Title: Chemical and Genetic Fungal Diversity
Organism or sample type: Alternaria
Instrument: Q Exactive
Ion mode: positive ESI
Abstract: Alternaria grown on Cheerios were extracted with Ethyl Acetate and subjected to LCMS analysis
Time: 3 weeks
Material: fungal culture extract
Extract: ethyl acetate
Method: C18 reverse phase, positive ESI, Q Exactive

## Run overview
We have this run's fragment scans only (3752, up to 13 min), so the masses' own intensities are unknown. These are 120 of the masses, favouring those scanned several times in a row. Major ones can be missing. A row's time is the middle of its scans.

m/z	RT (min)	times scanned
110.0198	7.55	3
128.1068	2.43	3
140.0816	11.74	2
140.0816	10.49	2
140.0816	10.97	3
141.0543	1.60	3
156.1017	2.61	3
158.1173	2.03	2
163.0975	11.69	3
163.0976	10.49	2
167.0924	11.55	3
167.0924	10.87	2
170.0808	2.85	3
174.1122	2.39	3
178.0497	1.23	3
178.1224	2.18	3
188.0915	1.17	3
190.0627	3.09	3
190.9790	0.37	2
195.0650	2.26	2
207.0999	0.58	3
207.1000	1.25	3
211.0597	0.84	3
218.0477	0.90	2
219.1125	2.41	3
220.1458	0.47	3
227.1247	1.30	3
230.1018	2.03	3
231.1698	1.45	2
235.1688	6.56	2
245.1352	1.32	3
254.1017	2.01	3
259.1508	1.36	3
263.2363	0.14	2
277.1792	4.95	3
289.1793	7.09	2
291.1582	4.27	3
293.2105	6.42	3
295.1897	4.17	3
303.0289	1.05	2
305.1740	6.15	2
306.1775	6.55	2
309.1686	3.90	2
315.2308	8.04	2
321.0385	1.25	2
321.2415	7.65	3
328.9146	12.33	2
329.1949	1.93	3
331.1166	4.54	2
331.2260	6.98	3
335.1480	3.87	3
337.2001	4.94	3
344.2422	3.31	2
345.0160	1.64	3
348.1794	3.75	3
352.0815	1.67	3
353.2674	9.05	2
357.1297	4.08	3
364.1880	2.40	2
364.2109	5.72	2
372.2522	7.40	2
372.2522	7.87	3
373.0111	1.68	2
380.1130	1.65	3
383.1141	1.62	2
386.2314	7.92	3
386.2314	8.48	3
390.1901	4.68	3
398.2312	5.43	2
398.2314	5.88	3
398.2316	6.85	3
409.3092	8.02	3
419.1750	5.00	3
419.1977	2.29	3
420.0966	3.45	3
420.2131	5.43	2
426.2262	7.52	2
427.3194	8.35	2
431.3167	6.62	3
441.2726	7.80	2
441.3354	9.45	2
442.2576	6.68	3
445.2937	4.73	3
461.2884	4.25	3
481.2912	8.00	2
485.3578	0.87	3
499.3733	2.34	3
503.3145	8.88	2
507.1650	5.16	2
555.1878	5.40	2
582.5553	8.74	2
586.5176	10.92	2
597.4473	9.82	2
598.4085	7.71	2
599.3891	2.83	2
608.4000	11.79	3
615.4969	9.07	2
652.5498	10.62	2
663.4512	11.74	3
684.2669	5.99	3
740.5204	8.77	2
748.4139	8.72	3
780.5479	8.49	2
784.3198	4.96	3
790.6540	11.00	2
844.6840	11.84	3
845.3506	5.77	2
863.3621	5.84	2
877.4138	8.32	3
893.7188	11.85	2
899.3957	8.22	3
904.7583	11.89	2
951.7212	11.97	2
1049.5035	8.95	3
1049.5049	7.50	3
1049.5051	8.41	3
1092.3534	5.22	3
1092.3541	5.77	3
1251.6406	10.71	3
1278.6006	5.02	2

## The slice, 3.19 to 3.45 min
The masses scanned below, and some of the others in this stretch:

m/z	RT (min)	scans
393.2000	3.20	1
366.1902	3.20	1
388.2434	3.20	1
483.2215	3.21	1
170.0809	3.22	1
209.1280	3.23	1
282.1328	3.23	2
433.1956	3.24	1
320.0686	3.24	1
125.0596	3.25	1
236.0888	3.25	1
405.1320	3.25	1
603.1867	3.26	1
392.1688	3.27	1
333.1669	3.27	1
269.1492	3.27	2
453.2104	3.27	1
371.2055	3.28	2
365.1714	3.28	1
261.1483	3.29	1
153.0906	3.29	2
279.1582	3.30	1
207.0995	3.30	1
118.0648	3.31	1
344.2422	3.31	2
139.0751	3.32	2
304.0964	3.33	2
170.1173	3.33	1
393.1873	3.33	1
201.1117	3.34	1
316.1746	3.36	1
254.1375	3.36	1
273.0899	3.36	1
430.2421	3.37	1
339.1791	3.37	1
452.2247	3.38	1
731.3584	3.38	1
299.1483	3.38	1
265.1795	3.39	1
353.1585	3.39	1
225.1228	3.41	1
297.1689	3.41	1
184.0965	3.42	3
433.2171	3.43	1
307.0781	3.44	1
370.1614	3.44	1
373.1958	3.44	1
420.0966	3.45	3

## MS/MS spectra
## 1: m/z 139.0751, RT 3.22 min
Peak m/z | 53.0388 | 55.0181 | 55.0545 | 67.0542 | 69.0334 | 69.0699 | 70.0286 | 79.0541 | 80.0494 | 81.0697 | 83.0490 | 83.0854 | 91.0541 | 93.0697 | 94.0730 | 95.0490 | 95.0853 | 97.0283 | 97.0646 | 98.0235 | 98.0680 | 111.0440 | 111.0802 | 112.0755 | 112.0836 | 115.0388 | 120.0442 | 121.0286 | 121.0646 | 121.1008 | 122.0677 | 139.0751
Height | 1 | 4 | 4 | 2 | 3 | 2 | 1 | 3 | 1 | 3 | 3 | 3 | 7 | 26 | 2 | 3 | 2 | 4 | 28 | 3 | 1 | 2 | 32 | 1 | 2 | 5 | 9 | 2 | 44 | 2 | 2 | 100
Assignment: Composition C8H11O2+; not identified further.
Peaks: 55.0181 = C3H3O+ | 55.0545 = C4H7+ | 69.0334 = C4H5O+ | 79.0541 = C6H7+ | 81.0697 = C6H9+ | 83.0490 = C5H7O+ | 83.0854 = C6H11+ | 91.0541 = C7H7+ | 93.0697 = C7H9+ | 95.0490 = C6H7O+ | 95.0853 = C7H11+ | 97.0283 = C5H5O2+ | 97.0646 = C6H9O+ | 111.0440 = C6H7O2+ | 111.0802 = C7H11O+ | 121.0646 = C8H9O+ | 139.0751 = C8H11O2+ (precursor)

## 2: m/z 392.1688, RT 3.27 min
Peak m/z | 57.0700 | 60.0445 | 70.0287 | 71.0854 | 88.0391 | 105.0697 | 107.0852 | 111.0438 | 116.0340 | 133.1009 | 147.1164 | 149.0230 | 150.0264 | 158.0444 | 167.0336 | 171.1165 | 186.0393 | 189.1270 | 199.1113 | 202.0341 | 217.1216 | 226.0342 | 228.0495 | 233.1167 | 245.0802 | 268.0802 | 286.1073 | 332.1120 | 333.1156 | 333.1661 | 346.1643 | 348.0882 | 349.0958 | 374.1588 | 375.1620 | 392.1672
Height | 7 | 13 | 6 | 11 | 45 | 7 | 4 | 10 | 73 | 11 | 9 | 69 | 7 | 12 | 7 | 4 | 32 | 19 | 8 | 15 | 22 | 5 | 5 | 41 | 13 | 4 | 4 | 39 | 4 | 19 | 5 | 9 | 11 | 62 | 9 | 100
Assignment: Likely formula C20H25NO7 ([M+H]+, ion C20H26NO7+).
Peaks: 57.0700 = C4H9+ | 60.0445 = C2H6NO+ | 70.0287 = C3H4NO+ | 71.0854 = C5H11+ | 88.0391 = C3H6NO2+ | 105.0697 = C8H9+ | 107.0852 = C8H11+ | 111.0438 = C6H7O2+ | 116.0340 = C4H6NO3+ | 133.1009 = C10H13+ | 147.1164 = C11H15+ | 149.0230 = C8H5O3+ | 158.0444 = C6H8NO4+ | 167.0336 = C8H7O4+ | 171.1165 = C13H15+ | 186.0393 = C7H8NO5+ | 189.1270 = C13H17O+ | 199.1113 = C14H15O+ | 202.0341 = C7H8NO6+ | 217.1216 = C14H17O2+ | 226.0342 = C9H8NO6+ | 228.0495 = C9H10NO6+ | 233.1167 = C14H17O3+ | 245.0802 = C14H13O4+ | 268.0802 = C12H14NO6+ | 286.1073 = C16H16NO4+ | 332.1120 = C17H18NO6+ | 346.1643 = C19H24NO5+ | 374.1588 = C20H24NO6+ | 392.1672 = C20H26NO7+ (precursor)

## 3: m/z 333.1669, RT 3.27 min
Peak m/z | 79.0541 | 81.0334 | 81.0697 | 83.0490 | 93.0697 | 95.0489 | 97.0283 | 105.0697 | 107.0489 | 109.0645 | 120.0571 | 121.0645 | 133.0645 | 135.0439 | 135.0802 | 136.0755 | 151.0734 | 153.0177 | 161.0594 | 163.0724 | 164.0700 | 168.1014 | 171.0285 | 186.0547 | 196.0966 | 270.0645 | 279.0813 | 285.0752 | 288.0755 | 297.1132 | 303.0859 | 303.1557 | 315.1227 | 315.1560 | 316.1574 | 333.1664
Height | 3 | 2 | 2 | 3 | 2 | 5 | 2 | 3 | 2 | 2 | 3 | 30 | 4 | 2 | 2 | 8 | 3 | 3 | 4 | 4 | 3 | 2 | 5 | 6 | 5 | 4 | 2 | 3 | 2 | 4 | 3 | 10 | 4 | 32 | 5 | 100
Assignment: Ion formula probably C17H26NaO5+. A better scan would help confirm this.
Peaks: 79.0541 = C6H7+ | 81.0334 = C5H5O+ | 81.0697 = C6H9+ | 83.0490 = C5H7O+ | 93.0697 = C7H9+ | 95.0489 = C6H7O+ | 97.0283 = C5H5O2+ | 105.0697 = C8H9+ | 107.0489 = C7H7O+ | 109.0645 = C7H9O+ | 120.0571 = C8H8O+• | 121.0645 = C8H9O+ | 133.0645 = C9H9O+ | 135.0439 = C8H7O2+ | 135.0802 = C9H11O+ | 151.0734 = C7H12NaO2+ | 153.0177 = C7H5O4+ | 161.0594 = C10H9O2+ | 163.0724 = C8H12NaO2+ | 171.0285 = C7H7O5+ | 303.1557 = C16H24NaO4+ | 315.1560 = C17H24NaO4+ | 333.1664 = C17H26NaO5+ (precursor)

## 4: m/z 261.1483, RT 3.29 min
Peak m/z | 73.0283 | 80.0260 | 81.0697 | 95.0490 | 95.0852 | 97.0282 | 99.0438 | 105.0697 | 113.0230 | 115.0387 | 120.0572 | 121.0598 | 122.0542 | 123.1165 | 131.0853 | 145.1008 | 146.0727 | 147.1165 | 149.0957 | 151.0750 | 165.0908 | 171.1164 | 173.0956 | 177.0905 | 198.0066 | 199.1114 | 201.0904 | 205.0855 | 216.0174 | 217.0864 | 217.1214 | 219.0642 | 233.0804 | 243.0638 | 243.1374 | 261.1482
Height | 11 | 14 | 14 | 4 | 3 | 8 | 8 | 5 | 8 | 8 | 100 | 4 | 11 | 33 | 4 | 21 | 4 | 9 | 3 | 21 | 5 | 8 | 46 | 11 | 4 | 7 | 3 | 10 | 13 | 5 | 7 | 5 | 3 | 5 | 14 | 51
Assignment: Ion formula probably C16H21O3+.
Peaks: 73.0283 = C3H5O2+ | 80.0260 = C5H4O+• | 81.0697 = C6H9+ | 97.0282 = C5H5O2+ | 99.0438 = C5H7O2+ | 105.0697 = C8H9+ | 113.0230 = C5H5O3+ | 115.0387 = C5H7O3+ | 120.0572 = C8H8O+• | 123.1165 = C9H15+ | 145.1008 = C11H13+ | 147.1165 = C11H15+ | 151.0750 = C9H11O2+ | 165.0908 = C10H13O2+ | 171.1164 = C13H15+ | 173.0956 = C12H13O+ | 177.0905 = C11H13O2+ | 199.1114 = C14H15O+ | 205.0855 = C12H13O3+ | 217.0864 = C13H13O3+ | 217.1214 = C14H17O2+ | 243.1374 = C16H19O2+ | 261.1482 = C16H21O3+ (precursor)

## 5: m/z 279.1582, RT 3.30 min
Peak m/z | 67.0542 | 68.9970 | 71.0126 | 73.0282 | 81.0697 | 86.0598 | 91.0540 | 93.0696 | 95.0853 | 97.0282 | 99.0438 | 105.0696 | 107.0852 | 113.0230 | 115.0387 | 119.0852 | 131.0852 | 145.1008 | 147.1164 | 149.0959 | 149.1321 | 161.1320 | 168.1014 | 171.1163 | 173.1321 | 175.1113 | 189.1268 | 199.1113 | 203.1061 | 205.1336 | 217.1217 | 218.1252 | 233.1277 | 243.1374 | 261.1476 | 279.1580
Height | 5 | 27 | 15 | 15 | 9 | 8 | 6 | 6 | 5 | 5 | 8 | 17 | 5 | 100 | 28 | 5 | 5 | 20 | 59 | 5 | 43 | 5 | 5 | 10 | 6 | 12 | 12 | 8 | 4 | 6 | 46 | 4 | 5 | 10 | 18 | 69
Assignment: Likely formula C16H22O4 ([M+H]+, ion C16H23O4+).
Peaks: 67.0542 = C5H7+ | 68.9970 = C3HO2+ | 71.0126 = C3H3O2+ | 73.0282 = C3H5O2+ | 81.0697 = C6H9+ | 91.0540 = C7H7+ | 93.0696 = C7H9+ | 95.0853 = C7H11+ | 97.0282 = C5H5O2+ | 99.0438 = C5H7O2+ | 105.0696 = C8H9+ | 107.0852 = C8H11+ | 113.0230 = C5H5O3+ | 115.0387 = C5H7O3+ | 119.0852 = C9H11+ | 131.0852 = C10H11+ | 145.1008 = C11H13+ | 147.1164 = C11H15+ | 149.0959 = C10H13O+ | 149.1321 = C11H17+ | 161.1320 = C12H17+ | 171.1163 = C13H15+ | 173.1321 = C13H17+ | 175.1113 = C12H15O+ | 189.1268 = C13H17O+ | 199.1113 = C14H15O+ | 203.1061 = C13H15O2+ | 217.1217 = C14H17O2+ | 243.1374 = C16H19O2+ | 261.1476 = C16H21O3+ | 279.1580 = C16H23O4+ (precursor)

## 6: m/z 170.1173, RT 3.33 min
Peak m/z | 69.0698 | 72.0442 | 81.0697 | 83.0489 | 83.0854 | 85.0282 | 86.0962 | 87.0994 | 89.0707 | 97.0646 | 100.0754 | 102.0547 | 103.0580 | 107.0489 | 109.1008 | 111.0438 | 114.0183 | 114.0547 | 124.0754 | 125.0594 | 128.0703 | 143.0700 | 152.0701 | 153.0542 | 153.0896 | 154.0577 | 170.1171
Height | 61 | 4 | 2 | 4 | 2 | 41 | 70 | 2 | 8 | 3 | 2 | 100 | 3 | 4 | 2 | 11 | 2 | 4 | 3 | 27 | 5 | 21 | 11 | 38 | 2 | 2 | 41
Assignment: Composition C9H16NO2+; not identified further.
Peaks: 69.0698 = C5H9+ | 72.0442 = C3H6NO+ | 83.0489 = C5H7O+ | 85.0282 = C4H5O2+ | 86.0962 = C5H12N+ | 102.0547 = C4H8NO2+ | 111.0438 = C6H7O2+ | 114.0547 = C5H8NO2+ | 125.0594 = C7H9O2+ | 128.0703 = C6H10NO2+ | 170.1171 = C9H16NO2+ (precursor)

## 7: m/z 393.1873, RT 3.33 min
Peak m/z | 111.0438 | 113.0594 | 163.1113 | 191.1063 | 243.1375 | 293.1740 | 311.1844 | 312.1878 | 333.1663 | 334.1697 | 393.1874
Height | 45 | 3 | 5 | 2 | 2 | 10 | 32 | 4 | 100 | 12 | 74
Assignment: Likely formula C19H30O7 ([M+Na]+, ion C19H30NaO7+).
Peaks: 111.0438 = C6H7O2+ | 163.1113 = C11H15O+ | 293.1740 = C17H25O4+ | 311.1844 = C17H27O5+ | 333.1663 = C17H26NaO5+ | 393.1874 = C19H30NaO7+ (precursor)

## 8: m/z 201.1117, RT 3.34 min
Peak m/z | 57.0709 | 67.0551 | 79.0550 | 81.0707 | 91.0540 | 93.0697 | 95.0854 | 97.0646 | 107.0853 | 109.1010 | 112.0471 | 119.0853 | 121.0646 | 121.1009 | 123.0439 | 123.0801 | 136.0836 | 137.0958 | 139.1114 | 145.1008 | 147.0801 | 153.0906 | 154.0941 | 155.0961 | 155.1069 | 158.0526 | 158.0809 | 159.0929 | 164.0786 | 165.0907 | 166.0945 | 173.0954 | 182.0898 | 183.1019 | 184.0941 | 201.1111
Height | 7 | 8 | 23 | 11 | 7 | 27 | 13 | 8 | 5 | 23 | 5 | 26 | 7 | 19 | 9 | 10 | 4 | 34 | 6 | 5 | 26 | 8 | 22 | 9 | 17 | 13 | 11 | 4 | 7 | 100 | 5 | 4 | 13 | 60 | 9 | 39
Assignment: Likely formula C10H16O4 ([M+H]+, ion C10H17O4+).
Peaks: 79.0550 = C6H7+ | 81.0707 = C6H9+ | 91.0540 = C7H7+ | 93.0697 = C7H9+ | 95.0854 = C7H11+ | 97.0646 = C6H9O+ | 107.0853 = C8H11+ | 109.1010 = C8H13+ | 119.0853 = C9H11+ | 121.0646 = C8H9O+ | 121.1009 = C9H13+ | 123.0439 = C7H7O2+ | 123.0801 = C8H11O+ | 137.0958 = C9H13O+ | 139.1114 = C9H15O+ | 147.0801 = C10H11O+ | 153.0906 = C9H13O2+ | 155.1069 = C9H15O2+ | 165.0907 = C10H13O2+ | 183.1019 = C10H15O3+ | 201.1111 = C10H17O4+ (precursor)

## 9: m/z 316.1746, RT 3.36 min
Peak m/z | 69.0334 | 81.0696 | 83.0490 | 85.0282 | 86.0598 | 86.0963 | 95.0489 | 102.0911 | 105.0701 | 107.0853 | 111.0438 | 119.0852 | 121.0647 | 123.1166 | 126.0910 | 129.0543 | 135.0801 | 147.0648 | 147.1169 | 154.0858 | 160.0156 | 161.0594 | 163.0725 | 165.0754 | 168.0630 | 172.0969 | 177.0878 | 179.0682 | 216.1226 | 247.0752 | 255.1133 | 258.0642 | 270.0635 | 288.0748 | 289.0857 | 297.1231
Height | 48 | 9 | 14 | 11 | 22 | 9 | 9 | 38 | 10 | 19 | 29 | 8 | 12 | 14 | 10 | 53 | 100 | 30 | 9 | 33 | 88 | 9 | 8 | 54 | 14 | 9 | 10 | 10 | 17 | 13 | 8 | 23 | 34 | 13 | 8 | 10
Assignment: Composition C15H26NO6+; not identified further.
Peaks: 69.0334 = C4H5O+ | 81.0696 = C6H9+ | 83.0490 = C5H7O+ | 85.0282 = C4H5O2+ | 95.0489 = C6H7O+ | 105.0701 = C8H9+ | 107.0853 = C8H11+ | 111.0438 = C6H7O2+ | 119.0852 = C9H11+ | 121.0647 = C8H9O+ | 123.1166 = C9H15+ | 129.0543 = C6H9O3+ | 135.0801 = C9H11O+ | 147.0648 = C6H11O4+ | 147.1169 = C11H15+ | 154.0858 = C8H12NO2+ | 161.0594 = C10H9O2+ | 165.0754 = C6H13O5+ | 172.0969 = C8H14NO3+ | 216.1226 = C10H18NO4+

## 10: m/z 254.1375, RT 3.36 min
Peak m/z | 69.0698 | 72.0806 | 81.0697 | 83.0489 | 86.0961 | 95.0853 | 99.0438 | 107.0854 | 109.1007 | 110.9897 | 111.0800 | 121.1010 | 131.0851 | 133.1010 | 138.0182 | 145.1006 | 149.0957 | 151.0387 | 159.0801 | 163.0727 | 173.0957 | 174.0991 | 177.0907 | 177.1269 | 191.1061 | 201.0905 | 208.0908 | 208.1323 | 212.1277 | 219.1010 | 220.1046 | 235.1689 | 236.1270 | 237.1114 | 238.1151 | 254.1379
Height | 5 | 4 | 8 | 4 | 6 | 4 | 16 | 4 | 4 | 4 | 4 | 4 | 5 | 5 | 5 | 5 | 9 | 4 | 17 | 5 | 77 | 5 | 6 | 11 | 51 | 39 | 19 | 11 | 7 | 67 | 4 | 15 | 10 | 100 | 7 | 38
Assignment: Composition C13H20NO4+; not identified further.
Peaks: 69.0698 = C5H9+ | 81.0697 = C6H9+ | 95.0853 = C7H11+ | 99.0438 = C5H7O2+ | 107.0854 = C8H11+ | 131.0851 = C10H11+ | 133.1010 = C10H13+ | 145.1006 = C11H13+ | 149.0957 = C10H13O+ | 159.0801 = C11H11O+ | 173.0957 = C12H13O+ | 177.0907 = C11H13O2+ | 177.1269 = C12H17O+ | 191.1061 = C12H15O2+ | 201.0905 = C13H13O2+ | 208.1323 = C12H18NO2+ | 212.1277 = C11H18NO3+ | 219.1010 = C13H15O3+ | 236.1270 = C13H18NO3+ | 237.1114 = C13H17O4+ | 254.1379 = C13H20NO4+ (precursor)

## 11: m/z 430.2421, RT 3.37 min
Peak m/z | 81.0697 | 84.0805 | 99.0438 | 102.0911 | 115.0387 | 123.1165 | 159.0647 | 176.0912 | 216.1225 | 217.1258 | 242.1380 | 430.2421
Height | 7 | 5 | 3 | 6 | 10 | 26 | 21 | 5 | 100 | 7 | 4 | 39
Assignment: Composition C21H36NO8+; not identified further.
Peaks: 81.0697 = C6H9+ | 84.0805 = C5H10N+ | 102.0911 = C5H12NO+ | 115.0387 = C5H7O3+ | 123.1165 = C9H15+ | 159.0647 = C7H11O4+ | 176.0912 = C7H14NO4+ | 216.1225 = C10H18NO4+ | 242.1380 = C12H20NO4+ | 430.2421 = C21H36NO8+ (precursor)

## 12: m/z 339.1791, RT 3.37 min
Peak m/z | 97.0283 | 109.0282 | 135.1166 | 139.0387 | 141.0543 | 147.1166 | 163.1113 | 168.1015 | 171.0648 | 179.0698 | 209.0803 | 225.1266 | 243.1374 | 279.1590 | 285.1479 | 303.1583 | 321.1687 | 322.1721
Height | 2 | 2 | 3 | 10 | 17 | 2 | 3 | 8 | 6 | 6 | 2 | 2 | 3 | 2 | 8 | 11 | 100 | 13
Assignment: Likely formula C18H26O6 ([M+H]+, ion C18H27O6+).
Structure candidates for C18H26O6 [M+H]+, most likely first: 0.08 COc1cc(C2C(C)C(O)C(O)C3CCCCC32)oc(=O)c1CO (in silico) | 0.03 C=C(C(O)CO)C1CCC2(C)OC3=C(CC12)C(=O)C(OC)CC3O (in silico) | 0.89 not listed
Peaks: 139.0387 = C7H7O3+ | 141.0543 = C7H9O3+ | 171.0648 = C8H11O4+ | 179.0698 = C10H11O3+ | 285.1479 = C18H21O3+ | 303.1583 = C18H23O4+ | 321.1687 = C18H25O5+

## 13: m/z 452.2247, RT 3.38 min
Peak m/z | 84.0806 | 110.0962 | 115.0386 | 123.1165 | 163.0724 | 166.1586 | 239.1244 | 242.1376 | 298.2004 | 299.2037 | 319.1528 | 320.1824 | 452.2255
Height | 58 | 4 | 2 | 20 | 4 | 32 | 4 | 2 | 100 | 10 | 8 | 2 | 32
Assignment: Tentatively COC(=O)CCC(=O)OCCN1C(C)(C)CC(OC(=O)CCC(=O)OC)CC1(C)C (C21H35NO8, [M+Na]+).
Structure candidates for C21H35NO8 [M+Na]+, most likely first: 0.52 COC(=O)CCC(=O)OCCN1C(C)(C)CC(OC(=O)CCC(=O)OC)CC1(C)C | 0.48 not listed
Peaks: 84.0806 = C5H10N+ | 110.0962 = C7H12N+ | 123.1165 = C9H15+ | 163.0724 = C8H12NaO2+ | 166.1586 = C11H20N+ | 298.2004 = C16H28NO4+ | 319.1528 = C18H23O5+ | 452.2255 = C21H35NNaO8+ (precursor)

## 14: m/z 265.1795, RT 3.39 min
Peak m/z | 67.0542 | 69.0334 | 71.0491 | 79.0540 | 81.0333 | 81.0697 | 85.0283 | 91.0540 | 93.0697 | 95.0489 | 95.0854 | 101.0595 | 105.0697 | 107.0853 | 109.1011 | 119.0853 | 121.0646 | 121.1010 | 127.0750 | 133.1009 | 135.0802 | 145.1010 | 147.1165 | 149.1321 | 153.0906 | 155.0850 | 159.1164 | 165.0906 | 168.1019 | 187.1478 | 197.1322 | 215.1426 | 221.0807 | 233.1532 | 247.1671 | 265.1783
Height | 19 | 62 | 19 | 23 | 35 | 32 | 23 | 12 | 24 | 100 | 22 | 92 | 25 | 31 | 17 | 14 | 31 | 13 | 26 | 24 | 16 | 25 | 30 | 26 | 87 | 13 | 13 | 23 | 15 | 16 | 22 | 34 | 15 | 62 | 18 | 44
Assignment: Composition C16H25O3+; not identified further.
Peaks: 67.0542 = C5H7+ | 69.0334 = C4H5O+ | 71.0491 = C4H7O+ | 79.0540 = C6H7+ | 81.0333 = C5H5O+ | 81.0697 = C6H9+ | 85.0283 = C4H5O2+ | 91.0540 = C7H7+ | 93.0697 = C7H9+ | 95.0489 = C6H7O+ | 95.0854 = C7H11+ | 101.0595 = C5H9O2+ | 105.0697 = C8H9+ | 107.0853 = C8H11+ | 109.1011 = C8H13+ | 119.0853 = C9H11+ | 121.0646 = C8H9O+ | 121.1010 = C9H13+ | 127.0750 = C7H11O2+ | 133.1009 = C10H13+ | 135.0802 = C9H11O+ | 145.1010 = C11H13+ | 147.1165 = C11H15+ | 149.1321 = C11H17+ | 153.0906 = C9H13O2+ | 159.1164 = C12H15+ | 165.0906 = C10H13O2+ | 187.1478 = C14H19+ | 197.1322 = C15H17+ | 215.1426 = C15H19O+ | 233.1532 = C15H21O2+ | 265.1783 = C16H25O3+ (precursor)

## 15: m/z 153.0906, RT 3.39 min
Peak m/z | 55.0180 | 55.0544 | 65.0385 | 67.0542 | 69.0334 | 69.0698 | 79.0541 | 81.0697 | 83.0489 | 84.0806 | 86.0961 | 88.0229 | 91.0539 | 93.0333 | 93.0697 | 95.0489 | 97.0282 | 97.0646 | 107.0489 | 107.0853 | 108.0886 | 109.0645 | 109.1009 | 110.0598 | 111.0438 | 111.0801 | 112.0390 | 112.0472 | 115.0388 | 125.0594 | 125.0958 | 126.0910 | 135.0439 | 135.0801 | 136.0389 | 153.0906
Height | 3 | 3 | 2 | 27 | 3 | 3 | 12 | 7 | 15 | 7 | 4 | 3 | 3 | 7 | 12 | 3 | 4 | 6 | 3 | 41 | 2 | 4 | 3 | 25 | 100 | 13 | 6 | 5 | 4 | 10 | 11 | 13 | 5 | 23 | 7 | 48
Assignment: Composition C9H13O2+; not identified further.
Peaks: 67.0542 = C5H7+ | 79.0541 = C6H7+ | 81.0697 = C6H9+ | 83.0489 = C5H7O+ | 93.0333 = C6H5O+ | 93.0697 = C7H9+ | 97.0646 = C6H9O+ | 107.0853 = C8H11+ | 111.0438 = C6H7O2+ | 111.0801 = C7H11O+ | 125.0594 = C7H9O2+ | 125.0958 = C8H13O+ | 135.0801 = C9H11O+ | 153.0906 = C9H13O2+ (precursor)

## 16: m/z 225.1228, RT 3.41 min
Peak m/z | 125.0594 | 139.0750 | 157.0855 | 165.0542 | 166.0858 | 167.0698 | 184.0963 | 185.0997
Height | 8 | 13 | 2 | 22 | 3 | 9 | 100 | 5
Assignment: Ion formula probably C11H17N2O3+.
Peaks: 125.0594 = C7H9O2+ | 139.0750 = C8H11O2+ | 165.0542 = C9H9O3+ | 167.0698 = C9H11O3+ | 184.0963 = C9H14NO3+

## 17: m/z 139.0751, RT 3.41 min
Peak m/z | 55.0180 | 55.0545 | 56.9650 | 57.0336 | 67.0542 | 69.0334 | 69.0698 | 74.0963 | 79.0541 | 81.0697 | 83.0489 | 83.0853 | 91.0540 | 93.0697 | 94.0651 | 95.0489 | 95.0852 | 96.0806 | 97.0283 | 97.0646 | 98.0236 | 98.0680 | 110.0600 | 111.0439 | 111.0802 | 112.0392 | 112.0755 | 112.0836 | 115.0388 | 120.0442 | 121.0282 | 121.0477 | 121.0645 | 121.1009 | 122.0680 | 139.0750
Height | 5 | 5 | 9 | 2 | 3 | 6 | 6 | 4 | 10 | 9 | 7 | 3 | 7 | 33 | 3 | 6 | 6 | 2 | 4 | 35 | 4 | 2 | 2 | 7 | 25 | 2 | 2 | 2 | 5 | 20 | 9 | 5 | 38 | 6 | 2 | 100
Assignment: Composition C8H11O2+; not identified further.
Peaks: 55.0180 = C3H3O+ | 55.0545 = C4H7+ | 57.0336 = C3H5O+ | 67.0542 = C5H7+ | 69.0334 = C4H5O+ | 69.0698 = C5H9+ | 79.0541 = C6H7+ | 81.0697 = C6H9+ | 83.0489 = C5H7O+ | 83.0853 = C6H11+ | 91.0540 = C7H7+ | 93.0697 = C7H9+ | 95.0489 = C6H7O+ | 95.0852 = C7H11+ | 97.0283 = C5H5O2+ | 97.0646 = C6H9O+ | 111.0439 = C6H7O2+ | 111.0802 = C7H11O+ | 121.0645 = C8H9O+ | 139.0750 = C8H11O2+ (precursor)

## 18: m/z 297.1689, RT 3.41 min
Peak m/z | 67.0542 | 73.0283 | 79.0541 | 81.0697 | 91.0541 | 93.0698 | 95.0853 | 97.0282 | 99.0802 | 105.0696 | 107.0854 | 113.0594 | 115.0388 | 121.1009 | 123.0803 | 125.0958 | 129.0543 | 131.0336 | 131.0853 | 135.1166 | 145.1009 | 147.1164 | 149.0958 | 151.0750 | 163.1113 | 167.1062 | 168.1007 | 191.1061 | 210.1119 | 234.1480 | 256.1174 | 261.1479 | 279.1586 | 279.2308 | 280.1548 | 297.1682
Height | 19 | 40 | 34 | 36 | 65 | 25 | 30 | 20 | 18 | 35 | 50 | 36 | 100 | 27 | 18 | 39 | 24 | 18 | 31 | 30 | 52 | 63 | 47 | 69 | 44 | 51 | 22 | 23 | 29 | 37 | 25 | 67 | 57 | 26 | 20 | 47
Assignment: Composition C16H25O5+; not identified further.
Peaks: 67.0542 = C5H7+ | 73.0283 = C3H5O2+ | 79.0541 = C6H7+ | 81.0697 = C6H9+ | 91.0541 = C7H7+ | 93.0698 = C7H9+ | 95.0853 = C7H11+ | 97.0282 = C5H5O2+ | 99.0802 = C6H11O+ | 105.0696 = C8H9+ | 107.0854 = C8H11+ | 113.0594 = C6H9O2+ | 115.0388 = C5H7O3+ | 121.1009 = C9H13+ | 123.0803 = C8H11O+ | 125.0958 = C8H13O+ | 129.0543 = C6H9O3+ | 131.0336 = C5H7O4+ | 131.0853 = C10H11+ | 135.1166 = C10H15+ | 145.1009 = C11H13+ | 147.1164 = C11H15+ | 149.0958 = C10H13O+ | 151.0750 = C9H11O2+ | 163.1113 = C11H15O+ | 167.1062 = C10H15O2+ | 191.1061 = C12H15O2+ | 261.1479 = C16H21O3+ | 279.1586 = C16H23O4+ | 297.1682 = C16H25O5+ (precursor)

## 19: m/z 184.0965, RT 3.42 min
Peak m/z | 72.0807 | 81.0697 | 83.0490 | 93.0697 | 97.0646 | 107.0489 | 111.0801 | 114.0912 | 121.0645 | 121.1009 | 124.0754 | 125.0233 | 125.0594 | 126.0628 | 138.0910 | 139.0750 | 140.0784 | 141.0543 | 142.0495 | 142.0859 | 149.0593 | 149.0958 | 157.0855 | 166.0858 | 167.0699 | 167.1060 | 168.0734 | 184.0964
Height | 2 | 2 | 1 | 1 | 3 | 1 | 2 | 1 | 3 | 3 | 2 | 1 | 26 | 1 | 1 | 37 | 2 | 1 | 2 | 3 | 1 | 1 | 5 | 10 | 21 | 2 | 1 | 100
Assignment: Composition C9H14NO3+; not identified further.
Peaks: 72.0807 = C4H10N+ | 81.0697 = C6H9+ | 97.0646 = C6H9O+ | 111.0801 = C7H11O+ | 121.0645 = C8H9O+ | 124.0754 = C7H10NO+ | 125.0594 = C7H9O2+ | 139.0750 = C8H11O2+ | 142.0495 = C6H8NO3+ | 142.0859 = C7H12NO2+ | 157.0855 = C8H13O3+ | 166.0858 = C9H12NO2+ | 167.0699 = C9H11O3+ | 184.0964 = C9H14NO3+ (precursor)

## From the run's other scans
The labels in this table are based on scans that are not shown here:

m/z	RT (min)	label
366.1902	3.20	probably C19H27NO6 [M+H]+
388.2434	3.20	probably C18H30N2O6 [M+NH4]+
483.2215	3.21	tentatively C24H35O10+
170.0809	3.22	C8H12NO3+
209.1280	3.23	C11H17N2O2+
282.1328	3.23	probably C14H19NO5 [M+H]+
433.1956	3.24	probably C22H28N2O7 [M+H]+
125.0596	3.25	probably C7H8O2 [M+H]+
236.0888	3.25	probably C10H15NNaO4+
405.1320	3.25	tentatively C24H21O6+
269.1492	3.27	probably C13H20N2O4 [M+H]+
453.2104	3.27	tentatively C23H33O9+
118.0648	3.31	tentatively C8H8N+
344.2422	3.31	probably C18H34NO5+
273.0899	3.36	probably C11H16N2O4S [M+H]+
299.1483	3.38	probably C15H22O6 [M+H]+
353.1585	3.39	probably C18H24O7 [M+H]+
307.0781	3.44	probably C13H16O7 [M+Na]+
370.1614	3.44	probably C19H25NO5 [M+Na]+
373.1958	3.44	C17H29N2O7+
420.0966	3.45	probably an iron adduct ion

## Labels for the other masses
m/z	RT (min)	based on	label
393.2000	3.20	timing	probably [M+Na]+ of the molecule that gives 388.2434 (C18H30N2O6)
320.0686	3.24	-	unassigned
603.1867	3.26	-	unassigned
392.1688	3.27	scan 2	probably C20H25NO7 [M+H]+
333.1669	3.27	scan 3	tentatively C17H26NaO5+
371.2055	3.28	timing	probably [M+H]+ of the molecule that gives 393.1873 (C19H30O7)
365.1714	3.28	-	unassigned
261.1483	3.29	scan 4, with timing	probably [M+H-H2O]+ of the molecule that gives 279.1582 (C16H22O4)
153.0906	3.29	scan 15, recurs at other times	C9H13O2+ (perhaps background, or a peak's tail)
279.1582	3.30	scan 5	probably C16H22O4 [M+H]+
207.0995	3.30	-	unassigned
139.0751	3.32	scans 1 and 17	C8H11O2+
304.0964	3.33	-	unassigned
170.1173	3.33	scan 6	C9H16NO2+
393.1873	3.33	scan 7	probably C19H30O7 [M+Na]+
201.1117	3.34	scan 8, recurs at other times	probably C10H16O4 [M+H]+ (perhaps background, or a peak's tail)
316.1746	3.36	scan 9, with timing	probably [M+NH4]+ of the molecule that gives 299.1483 (C15H22O6)
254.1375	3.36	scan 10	C13H20NO4+
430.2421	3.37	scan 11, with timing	probably [M+H]+ of the molecule that gives 452.2247 (C21H35NO8), usually a lab contaminant
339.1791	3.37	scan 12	probably C18H26O6 [M+H]+
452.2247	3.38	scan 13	tentatively COC(=O)CCC(=O)OCCN1C(C)(C)CC(OC(=O)CCC(=O)OC)CC1(C)C, C21H35NO8 [M+Na]+, usually a lab contaminant
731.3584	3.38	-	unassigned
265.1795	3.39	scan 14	C16H25O3+
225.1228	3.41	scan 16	tentatively C11H17N2O3+
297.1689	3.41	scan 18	C16H25O5+
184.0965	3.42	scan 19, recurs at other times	C9H14NO3+ (perhaps background, or a peak's tail)
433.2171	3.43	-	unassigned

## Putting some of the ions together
- At 3.20 min, 2 masses probably come from one molecule, C18H30N2O6: 388.2434 [M+NH4]+ and 393.2000 [M+Na]+.
- At 3.30 min, 2 masses probably come from one molecule, C16H22O4: 279.1582 [M+H]+ and 261.1483 [M+H-H2O]+.
- At 3.33 min, 2 masses probably come from one molecule, C19H30O7: 393.1873 [M+Na]+ and 371.2055 [M+H]+.
- At 3.38 min, 2 masses probably come from one molecule, tentatively COC(=O)CCC(=O)OCCN1C(C)(C)CC(OC(=O)CCC(=O)OC)CC1(C)C (C21H35NO8), usually a lab contaminant: 452.2247 [M+Na]+ and 430.2421 [M+H]+.
- At 3.38 min, 2 masses probably come from one molecule, C15H22O6: 299.1483 [M+H]+ and 316.1746 [M+NH4]+.